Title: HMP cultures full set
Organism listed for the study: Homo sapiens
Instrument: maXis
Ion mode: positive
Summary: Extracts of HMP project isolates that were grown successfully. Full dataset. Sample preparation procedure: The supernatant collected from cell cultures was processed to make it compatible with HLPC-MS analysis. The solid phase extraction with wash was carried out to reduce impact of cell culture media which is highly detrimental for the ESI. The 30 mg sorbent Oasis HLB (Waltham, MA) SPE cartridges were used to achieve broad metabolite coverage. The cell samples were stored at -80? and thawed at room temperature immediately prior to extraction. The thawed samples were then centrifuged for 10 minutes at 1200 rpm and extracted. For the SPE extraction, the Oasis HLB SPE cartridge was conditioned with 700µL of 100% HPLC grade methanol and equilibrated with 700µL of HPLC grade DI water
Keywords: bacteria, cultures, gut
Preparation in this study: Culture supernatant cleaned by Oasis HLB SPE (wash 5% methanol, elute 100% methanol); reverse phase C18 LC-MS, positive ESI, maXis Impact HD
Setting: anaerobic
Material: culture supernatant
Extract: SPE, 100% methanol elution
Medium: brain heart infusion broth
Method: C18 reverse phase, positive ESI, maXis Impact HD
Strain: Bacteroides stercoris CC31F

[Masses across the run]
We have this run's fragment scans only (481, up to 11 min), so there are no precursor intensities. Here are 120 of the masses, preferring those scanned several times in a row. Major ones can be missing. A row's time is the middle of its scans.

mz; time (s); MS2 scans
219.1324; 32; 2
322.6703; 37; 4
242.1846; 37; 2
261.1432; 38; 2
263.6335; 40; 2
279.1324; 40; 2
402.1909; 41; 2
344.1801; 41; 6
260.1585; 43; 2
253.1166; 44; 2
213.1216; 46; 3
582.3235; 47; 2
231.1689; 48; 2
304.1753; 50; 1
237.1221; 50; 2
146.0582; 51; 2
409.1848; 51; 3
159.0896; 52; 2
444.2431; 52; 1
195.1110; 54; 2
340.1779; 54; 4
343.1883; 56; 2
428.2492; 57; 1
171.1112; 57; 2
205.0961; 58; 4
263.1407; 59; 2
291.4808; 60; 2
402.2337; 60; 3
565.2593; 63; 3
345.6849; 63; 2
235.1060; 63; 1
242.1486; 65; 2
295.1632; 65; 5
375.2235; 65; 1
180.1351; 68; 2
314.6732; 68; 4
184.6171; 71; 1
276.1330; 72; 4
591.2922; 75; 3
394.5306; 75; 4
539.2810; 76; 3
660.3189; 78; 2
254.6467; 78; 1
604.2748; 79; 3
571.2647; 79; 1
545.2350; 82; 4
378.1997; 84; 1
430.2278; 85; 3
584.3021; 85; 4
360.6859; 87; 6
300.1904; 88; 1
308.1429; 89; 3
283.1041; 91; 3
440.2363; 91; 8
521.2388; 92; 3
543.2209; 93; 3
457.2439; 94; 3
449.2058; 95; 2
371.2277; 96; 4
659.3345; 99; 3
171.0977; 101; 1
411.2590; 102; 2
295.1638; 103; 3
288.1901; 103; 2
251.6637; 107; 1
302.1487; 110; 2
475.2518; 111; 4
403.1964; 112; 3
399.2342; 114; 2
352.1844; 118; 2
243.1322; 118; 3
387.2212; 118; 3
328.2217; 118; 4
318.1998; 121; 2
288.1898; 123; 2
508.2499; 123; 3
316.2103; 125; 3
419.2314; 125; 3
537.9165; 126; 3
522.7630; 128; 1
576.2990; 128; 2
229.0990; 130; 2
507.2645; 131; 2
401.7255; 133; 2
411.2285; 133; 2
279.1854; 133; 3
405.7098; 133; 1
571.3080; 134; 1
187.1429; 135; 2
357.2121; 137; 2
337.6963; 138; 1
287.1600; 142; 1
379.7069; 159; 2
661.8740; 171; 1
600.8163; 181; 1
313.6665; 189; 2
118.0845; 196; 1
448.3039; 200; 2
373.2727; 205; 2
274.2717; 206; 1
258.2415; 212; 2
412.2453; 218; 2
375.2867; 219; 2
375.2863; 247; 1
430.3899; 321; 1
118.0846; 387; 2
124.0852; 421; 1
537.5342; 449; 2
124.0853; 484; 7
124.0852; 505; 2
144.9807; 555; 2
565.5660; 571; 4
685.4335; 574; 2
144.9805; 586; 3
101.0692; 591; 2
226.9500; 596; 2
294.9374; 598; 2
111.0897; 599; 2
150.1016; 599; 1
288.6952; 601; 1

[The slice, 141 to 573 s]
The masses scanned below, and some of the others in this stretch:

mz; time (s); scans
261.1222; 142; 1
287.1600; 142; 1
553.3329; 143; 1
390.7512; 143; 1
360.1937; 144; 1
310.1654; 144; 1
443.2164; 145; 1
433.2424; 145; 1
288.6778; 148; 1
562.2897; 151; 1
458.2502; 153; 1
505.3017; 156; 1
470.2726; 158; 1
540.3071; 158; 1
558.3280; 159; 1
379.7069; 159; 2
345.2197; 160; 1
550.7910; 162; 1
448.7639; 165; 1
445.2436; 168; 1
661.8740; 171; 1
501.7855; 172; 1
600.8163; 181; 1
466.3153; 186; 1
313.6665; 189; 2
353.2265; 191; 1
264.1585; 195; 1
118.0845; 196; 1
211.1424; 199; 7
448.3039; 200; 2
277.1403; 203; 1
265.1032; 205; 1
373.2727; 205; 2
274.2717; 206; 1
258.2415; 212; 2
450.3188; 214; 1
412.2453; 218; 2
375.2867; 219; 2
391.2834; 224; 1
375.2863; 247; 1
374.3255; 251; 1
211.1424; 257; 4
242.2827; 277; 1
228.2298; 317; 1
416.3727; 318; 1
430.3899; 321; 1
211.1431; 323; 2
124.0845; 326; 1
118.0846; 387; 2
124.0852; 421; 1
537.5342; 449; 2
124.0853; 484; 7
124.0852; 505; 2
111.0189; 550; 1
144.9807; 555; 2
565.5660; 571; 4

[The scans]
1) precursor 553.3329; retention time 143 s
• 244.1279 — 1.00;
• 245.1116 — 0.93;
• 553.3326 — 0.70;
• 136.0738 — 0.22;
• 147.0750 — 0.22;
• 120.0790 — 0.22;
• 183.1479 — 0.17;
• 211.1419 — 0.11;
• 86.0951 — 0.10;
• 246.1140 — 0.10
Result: Tentatively CC(C)CC(N)C(=O)N1CCCC1C(=O)NC(C(=O)N1CCCC1C(=O)NC(CCC(N)=O)C(=O)O)C(C)C or a related isomer (C26H44N6O7, [M+H]+). (p = 0.58).
Peaks:
m/z 86.0951 C5H12N+
m/z 147.0750 C5H11N2O3+
m/z 183.1479 C10H19N2O+
m/z 244.1279 C10H18N3O4+
m/z 245.1116 C10H17N2O5+
m/z 553.3326 C26H45N6O7+ (precursor)

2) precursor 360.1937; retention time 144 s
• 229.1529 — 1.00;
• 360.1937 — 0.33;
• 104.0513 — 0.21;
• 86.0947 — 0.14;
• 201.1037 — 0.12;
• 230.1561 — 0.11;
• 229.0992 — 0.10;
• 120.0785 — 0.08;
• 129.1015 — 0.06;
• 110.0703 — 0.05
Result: C16H30N3O4S+; most likely C16H29N3O4S as [M+H]+. No structure assigned. (p = 0.92).
Structure candidates for C16H29N3O4S [M+H]+, most likely first:
Met-Pro-Ile, CCC(C)C(NC(=O)C1CCCN1C(=O)C(N)CCSC)C(=O)O 26%
Met-Pro-Leu, CSCCC(N)C(=O)N1CCCC1C(=O)NC(CC(C)C)C(=O)O 21%
none of these 53%
Peaks:
m/z 104.0513 C4H10NS+
m/z 110.0703 C5H8N3+
m/z 201.1037 C9H17N2OS+
m/z 229.0992 C10H17N2O2S+
m/z 229.1529 C11H21N2O3+
m/z 360.1937 C16H30N3O4S+ (precursor)

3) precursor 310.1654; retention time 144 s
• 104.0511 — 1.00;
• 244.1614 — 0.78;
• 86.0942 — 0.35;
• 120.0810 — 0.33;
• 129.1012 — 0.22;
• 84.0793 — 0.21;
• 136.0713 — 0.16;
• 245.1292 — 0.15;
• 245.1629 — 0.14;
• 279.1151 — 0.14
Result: Low-mass fragments fit 84.0793 C5H10N+.

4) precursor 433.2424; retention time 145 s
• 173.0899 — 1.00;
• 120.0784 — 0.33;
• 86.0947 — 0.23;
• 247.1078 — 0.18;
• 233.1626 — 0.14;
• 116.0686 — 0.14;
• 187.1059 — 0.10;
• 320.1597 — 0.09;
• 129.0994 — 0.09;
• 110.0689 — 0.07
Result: C22H33N4O5+; most likely C22H32N4O5 as [M+H]+. No structure assigned. Much of the strong signal is not assigned to this ion.

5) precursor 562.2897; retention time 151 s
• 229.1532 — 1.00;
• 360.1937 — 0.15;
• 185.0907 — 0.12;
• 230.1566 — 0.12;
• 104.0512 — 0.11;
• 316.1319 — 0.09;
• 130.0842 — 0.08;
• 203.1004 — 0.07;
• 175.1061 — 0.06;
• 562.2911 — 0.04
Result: C24H44N5O8S+; most likely C24H43N5O8S as [M+H]+. No structure assigned. (p = 0.90).
Peaks:
m/z 185.0907 C8H13N2O3+
m/z 229.1532 C11H21N2O3+
m/z 316.1319 C13H22N3O4S+
m/z 360.1937 C16H30N3O4S+
m/z 562.2911 C24H44N5O8S+ (precursor)

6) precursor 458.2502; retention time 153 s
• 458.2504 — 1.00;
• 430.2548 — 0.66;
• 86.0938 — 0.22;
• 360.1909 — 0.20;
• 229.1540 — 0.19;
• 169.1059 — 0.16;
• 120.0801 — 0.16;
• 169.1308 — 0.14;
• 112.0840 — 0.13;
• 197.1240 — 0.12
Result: Best ion formula, uncertain: C22H32N7O4+. This scan alone may not settle the call. (p = 0.70).
Peaks:
m/z 197.1240 C5H17N4O4+
m/z 229.1540 C11H21N2O3+
m/z 430.2548 C21H32N7O3+ loss of CO
m/z 458.2504 C22H32N7O4+ (precursor)

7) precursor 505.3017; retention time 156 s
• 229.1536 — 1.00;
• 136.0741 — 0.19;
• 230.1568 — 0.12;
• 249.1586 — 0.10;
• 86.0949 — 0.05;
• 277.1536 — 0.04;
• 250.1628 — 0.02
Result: Tentatively CCC(C)C(NC(=O)C1CCCN1C(=O)C(NC(=O)C(N)Cc1ccc(O)cc1)C(C)CC)C(=O)O or a related isomer (C26H40N4O6, [M+H]+). (p = 0.53). Class: Polypeptides.
Structure candidates for C26H40N4O6 [M+H]+, most likely first:
CCC(C)C(NC(=O)C1CCCN1C(=O)C(NC(=O)C(N)Cc1ccc(O)cc1)C(C)CC)C(=O)O 38%
CCC(C)C(NC(=O)C1CCCN1C(=O)C(CC(C)C)NC(=O)C(N)Cc1ccc(O)cc1)C(=O)O (in silico) 3%
CCC(C)C(NC(=O)C(N)Cc1ccc(O)cc1)C(=O)N1CCCC1C(=O)NC(CC(C)C)C(=O)O (in silico) 3%
none of these 56%
Peaks:
m/z 86.0949 C5H12N+
m/z 229.1536 C11H21N2O3+
m/z 249.1586 C14H21N2O2+

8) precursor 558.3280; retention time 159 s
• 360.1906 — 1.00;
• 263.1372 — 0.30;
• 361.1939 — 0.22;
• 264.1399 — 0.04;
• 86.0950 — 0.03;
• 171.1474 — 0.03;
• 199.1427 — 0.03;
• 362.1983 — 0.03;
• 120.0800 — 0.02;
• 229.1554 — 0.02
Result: Likely CC(C)C(N)C(=O)NC(C(=O)N1CCCC1C(=O)N1CCCC1C(=O)NC(Cc1ccccc1)C(=O)O)C(C)C or a close isomer (C29H43N5O6, [M+H]+). (p = 0.78). Class: Polypeptides.
Peaks:
m/z 263.1372 C14H19N2O3+
m/z 360.1906 C19H26N3O4+

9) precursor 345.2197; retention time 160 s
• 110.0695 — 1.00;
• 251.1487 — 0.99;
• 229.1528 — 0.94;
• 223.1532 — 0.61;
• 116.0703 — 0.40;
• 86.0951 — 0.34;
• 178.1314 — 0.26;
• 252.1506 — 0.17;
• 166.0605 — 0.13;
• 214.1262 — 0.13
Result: Low-mass fragments fit 116.0703 C5H10NO2+, 86.0951 C5H12N+.

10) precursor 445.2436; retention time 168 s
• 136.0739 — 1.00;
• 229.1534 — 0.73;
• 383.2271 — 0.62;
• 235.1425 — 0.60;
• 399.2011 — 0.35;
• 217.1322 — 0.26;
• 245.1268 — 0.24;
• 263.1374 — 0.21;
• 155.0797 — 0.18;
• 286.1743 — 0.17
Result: Precursor loses C2H6O to 399.2011.

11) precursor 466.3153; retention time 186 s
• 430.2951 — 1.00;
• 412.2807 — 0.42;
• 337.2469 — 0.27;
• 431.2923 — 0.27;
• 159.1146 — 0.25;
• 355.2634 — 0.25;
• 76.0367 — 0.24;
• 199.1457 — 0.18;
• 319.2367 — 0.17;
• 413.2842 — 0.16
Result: C26H44NO6+; most likely C26H43NO6 as [M+H]+. No structure assigned. (p = 0.87). Class: Steroids and steroid derivatives. This scan alone may not settle the call.
Structure candidates for C26H43NO6 [M+H]+, most likely first:
glycohyocholic acid, CC(CCC(=O)NCC(=O)O)C1CCC2C3C(O)C(O)C4CC(O)CCC4(C)C3CCC12C 7%
CC(CCC(=O)NCC(=O)O)C1CCC2C3(O)CCC4CC(O)CCC4(C)C3CC(O)C12C 5%
none of these 88%
Peaks:
m/z 355.2634 C24H35O2+
m/z 430.2951 C26H40NO4+ loss of 2 H2O

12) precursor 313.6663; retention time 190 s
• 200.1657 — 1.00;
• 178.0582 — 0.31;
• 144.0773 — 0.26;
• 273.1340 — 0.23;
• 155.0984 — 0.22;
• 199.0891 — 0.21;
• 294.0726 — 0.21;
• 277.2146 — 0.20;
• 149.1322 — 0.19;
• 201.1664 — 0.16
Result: Unknown.

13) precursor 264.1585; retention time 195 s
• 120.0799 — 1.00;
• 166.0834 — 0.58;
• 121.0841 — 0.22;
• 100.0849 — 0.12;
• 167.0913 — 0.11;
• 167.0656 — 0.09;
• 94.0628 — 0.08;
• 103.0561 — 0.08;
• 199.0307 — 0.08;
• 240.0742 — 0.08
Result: Ion formula C15H22NO3+; adduct and structure open. This scan alone may not settle the call. Much of the strong signal is not assigned to this ion.

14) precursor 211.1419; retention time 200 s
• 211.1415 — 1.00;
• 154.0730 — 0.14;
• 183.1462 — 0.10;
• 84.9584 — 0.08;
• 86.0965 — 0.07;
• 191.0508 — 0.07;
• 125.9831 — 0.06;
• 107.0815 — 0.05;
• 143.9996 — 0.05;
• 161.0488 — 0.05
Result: Precursor loses CO to 183.1462. Low-mass fragments fit 86.0965 C5H12N+.

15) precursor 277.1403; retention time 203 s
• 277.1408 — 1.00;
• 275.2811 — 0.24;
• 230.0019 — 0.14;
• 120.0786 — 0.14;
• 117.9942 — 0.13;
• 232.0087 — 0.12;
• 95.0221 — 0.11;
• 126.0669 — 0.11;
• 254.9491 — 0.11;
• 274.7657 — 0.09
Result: Best ion formula, uncertain: C14H22NaO4+. This ion alone may not settle the call.

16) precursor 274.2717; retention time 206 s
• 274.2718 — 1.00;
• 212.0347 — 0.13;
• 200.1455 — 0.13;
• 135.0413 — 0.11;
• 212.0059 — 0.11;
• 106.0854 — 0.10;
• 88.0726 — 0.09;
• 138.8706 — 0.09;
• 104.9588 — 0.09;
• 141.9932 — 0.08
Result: Ion formula C16H36NO2+; adduct and structure open. This scan alone may not settle the call.

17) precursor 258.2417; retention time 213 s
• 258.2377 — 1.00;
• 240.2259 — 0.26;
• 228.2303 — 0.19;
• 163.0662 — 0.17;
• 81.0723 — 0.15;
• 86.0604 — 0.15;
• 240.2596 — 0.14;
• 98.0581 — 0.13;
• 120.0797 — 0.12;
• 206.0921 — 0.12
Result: Precursor loses CH2O to 228.2303. Low-mass fragments fit 86.0604 C4H8NO+.

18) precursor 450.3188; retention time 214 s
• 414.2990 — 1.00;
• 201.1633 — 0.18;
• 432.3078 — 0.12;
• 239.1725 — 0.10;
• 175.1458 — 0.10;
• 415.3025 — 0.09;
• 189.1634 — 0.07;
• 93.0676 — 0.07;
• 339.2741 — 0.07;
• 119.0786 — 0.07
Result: Tentatively glycodeoxycholic acid, CC(CCC(=O)NCC(=O)O)C1CCC2C3CCC4CC(O)CCC4(C)C3CC(O)C12C or a related isomer (C26H43NO5, [M+H]+). (p = 0.56). Class: Steroids and steroid derivatives.
Structure candidates for C26H43NO5 [M+H]+, most likely first:
glycodeoxycholic acid, CC(CCC(=O)NCC(=O)O)C1CCC2C3CCC4CC(O)CCC4(C)C3CC(O)C12C 35%
none of these 65%
Peaks:
m/z 189.1634 C14H21+
m/z 201.1633 C15H21+
m/z 414.2990 C26H40NO3+ loss of 2 H2O
m/z 432.3078 C26H42NO4+ loss of H2O

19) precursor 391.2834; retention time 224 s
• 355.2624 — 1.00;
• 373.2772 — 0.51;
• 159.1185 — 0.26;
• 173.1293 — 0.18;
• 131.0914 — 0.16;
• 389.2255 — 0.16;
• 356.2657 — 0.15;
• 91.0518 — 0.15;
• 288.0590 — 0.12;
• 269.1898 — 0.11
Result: Ion formula C24H39O4+; adduct and structure open.

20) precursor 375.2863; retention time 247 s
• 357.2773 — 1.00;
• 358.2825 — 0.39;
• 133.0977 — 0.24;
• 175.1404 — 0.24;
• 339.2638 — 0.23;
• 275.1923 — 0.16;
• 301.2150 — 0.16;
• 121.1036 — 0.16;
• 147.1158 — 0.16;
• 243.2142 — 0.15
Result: Ion formula C24H39O3+; adduct and structure open. This scan alone may not settle the call. Much of the strong signal is not assigned to this ion.

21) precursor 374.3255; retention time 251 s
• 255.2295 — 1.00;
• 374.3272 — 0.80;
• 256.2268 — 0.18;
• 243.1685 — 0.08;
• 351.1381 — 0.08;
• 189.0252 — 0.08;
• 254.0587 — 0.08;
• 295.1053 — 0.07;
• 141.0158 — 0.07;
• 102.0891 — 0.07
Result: Best ion formula, uncertain: C21H44NO4+. (p = 0.58).
Peaks:
m/z 255.2295 C16H31O2+
m/z 256.2268 C15H30NO2+
m/z 374.3272 C21H44NO4+ (precursor)

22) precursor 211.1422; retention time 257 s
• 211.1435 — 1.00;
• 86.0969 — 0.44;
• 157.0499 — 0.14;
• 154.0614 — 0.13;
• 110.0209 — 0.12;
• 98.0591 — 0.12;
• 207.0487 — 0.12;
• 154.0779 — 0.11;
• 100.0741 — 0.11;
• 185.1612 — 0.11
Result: Ion formula C11H19N2O2+; adduct and structure open. This scan alone may not settle the call.

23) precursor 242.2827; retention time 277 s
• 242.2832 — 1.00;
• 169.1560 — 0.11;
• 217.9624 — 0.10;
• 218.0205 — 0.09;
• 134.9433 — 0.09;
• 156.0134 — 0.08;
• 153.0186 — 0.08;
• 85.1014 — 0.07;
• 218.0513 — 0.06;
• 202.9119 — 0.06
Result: Ion formula C16H36N+; adduct and structure open. This scan alone may not settle the call.

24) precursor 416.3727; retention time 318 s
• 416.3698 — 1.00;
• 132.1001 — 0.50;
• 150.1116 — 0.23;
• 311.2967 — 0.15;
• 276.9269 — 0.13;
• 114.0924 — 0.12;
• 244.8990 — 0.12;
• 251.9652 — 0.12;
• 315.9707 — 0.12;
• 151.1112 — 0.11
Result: Best ion formula, uncertain: C24H50NO4+.

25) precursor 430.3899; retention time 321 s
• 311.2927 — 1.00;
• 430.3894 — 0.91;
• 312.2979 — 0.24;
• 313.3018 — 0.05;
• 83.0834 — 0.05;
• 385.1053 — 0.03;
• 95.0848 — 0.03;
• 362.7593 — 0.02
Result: Ion formula C25H52NO4+; adduct and structure open. This scan alone may not settle the call. (p = 0.96).
Structure candidates for C25H52NO4 [M]+, most likely first:
bis(2-hydroxyethyl)-methyl-(2-octadecanoyloxyethyl)azanium, CCCCCCCCCCCCCCCCCC(=O)OCC[N+](C)(CCO)CCO 35%
none of these 65%
Peaks:
m/z 311.2927 C20H39O2+
m/z 430.3894 C25H52NO4+ (precursor)

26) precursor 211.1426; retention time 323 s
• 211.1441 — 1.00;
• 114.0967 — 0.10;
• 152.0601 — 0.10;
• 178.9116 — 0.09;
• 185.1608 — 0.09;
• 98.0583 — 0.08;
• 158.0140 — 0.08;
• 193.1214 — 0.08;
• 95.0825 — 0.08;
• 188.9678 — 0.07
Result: Ion formula C11H19N2O2+; adduct and structure open. This scan alone may not settle the call.

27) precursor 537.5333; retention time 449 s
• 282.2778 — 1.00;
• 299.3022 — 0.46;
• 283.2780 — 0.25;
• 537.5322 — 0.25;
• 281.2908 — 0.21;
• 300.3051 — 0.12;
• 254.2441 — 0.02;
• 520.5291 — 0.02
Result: Ion formula C34H69N2O2+; adduct and structure open. This scan alone may not settle the call.

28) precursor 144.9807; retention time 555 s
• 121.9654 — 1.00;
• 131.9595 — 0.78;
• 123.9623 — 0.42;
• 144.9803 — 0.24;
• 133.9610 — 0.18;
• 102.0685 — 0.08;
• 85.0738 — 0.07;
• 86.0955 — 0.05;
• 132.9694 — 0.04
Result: Likely inorganic or metal-containing ion. (p = 0.80)

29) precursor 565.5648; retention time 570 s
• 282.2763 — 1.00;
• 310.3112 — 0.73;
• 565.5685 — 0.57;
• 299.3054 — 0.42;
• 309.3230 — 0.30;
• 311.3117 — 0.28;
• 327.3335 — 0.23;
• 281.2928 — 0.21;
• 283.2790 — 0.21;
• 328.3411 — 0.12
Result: Likely N-[2-(hexadecanoylamino)ethyl]octadecanamide, CCCCCCCCCCCCCCCCCC(=O)NCCNC(=O)CCCCCCCCCCCCCCC or a close isomer (C36H72N2O2, [M+H]+). (p = 0.73). Class: Fatty Acyls. This scan alone may not settle the call.
Peaks:
m/z 281.2928 C18H37N2+
m/z 282.2763 C18H36NO+
m/z 299.3054 C18H39N2O+
m/z 310.3112 C20H40NO+
m/z 327.3335 C20H43N2O+
m/z 565.5685 C36H73N2O2+ (precursor)

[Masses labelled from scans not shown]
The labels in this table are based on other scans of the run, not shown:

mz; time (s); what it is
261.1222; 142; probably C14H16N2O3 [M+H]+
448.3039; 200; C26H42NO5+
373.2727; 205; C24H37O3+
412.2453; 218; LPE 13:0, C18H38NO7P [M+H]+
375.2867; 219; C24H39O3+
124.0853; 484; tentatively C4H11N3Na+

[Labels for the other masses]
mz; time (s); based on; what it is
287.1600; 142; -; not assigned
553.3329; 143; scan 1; tentatively CC(C)CC(N)C(=O)N1CCCC1C(=O)NC(C(=O)N1CCCC1C(=O)NC(CCC(N)=O)C(=O)O)C(C)C or an isomer, C26H44N6O7 [M+H]+
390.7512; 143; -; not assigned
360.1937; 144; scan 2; probably C16H29N3O4S [M+H]+
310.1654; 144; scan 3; not assigned
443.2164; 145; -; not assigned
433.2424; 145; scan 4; probably C22H32N4O5 [M+H]+ (the spectrum may be mixed)
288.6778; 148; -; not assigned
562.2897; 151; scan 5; probably C24H43N5O8S [M+H]+
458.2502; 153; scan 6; tentatively C22H32N7O4+
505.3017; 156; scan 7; tentatively CCC(C)C(NC(=O)C1CCCN1C(=O)C(NC(=O)C(N)Cc1ccc(O)cc1)C(C)CC)C(=O)O or an isomer, C26H40N4O6 [M+H]+
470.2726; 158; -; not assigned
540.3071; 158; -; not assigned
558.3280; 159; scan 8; likely CC(C)C(N)C(=O)NC(C(=O)N1CCCC1C(=O)N1CCCC1C(=O)NC(Cc1ccccc1)C(=O)O)C(C)C or an isomer, C29H43N5O6 [M+H]+
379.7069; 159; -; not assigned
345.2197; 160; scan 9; not assigned
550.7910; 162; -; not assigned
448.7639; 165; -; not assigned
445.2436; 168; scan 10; not assigned
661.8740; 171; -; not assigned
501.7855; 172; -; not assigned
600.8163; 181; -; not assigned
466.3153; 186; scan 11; probably C26H43NO6 [M+H]+
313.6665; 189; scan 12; not assigned
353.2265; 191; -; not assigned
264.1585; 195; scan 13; probably C15H22NO3+ (the spectrum may be mixed)
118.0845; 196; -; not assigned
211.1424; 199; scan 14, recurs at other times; not assigned (perhaps background, or a peak's tail)
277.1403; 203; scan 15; tentatively C14H22NaO4+
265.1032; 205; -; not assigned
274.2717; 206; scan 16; probably C16H36NO2+
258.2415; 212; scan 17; not assigned
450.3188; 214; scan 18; tentatively glycodeoxycholic acid or an isomer, C26H43NO5 [M+H]+
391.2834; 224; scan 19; probably C24H39O4+
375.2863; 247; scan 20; probably C24H39O3+ (the spectrum may be mixed)
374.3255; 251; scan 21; tentatively C21H44NO4+
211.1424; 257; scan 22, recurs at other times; probably C11H19N2O2+ (perhaps background, or a peak's tail)
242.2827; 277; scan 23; probably C16H36N+
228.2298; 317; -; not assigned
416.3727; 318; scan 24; tentatively C24H50NO4+
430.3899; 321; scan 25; probably C25H52NO4+
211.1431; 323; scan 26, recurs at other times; probably C11H19N2O2+ (perhaps background, or a peak's tail)
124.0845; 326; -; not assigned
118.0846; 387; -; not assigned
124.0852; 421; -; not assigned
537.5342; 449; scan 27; probably C34H69N2O2+
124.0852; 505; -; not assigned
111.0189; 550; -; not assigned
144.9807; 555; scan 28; probably an inorganic or metal-containing ion
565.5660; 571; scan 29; likely N-[2-(hexadecanoylamino)ethyl]octadecanamide or an isomer, C36H72N2O2 [M+H]+, usually a lab contaminant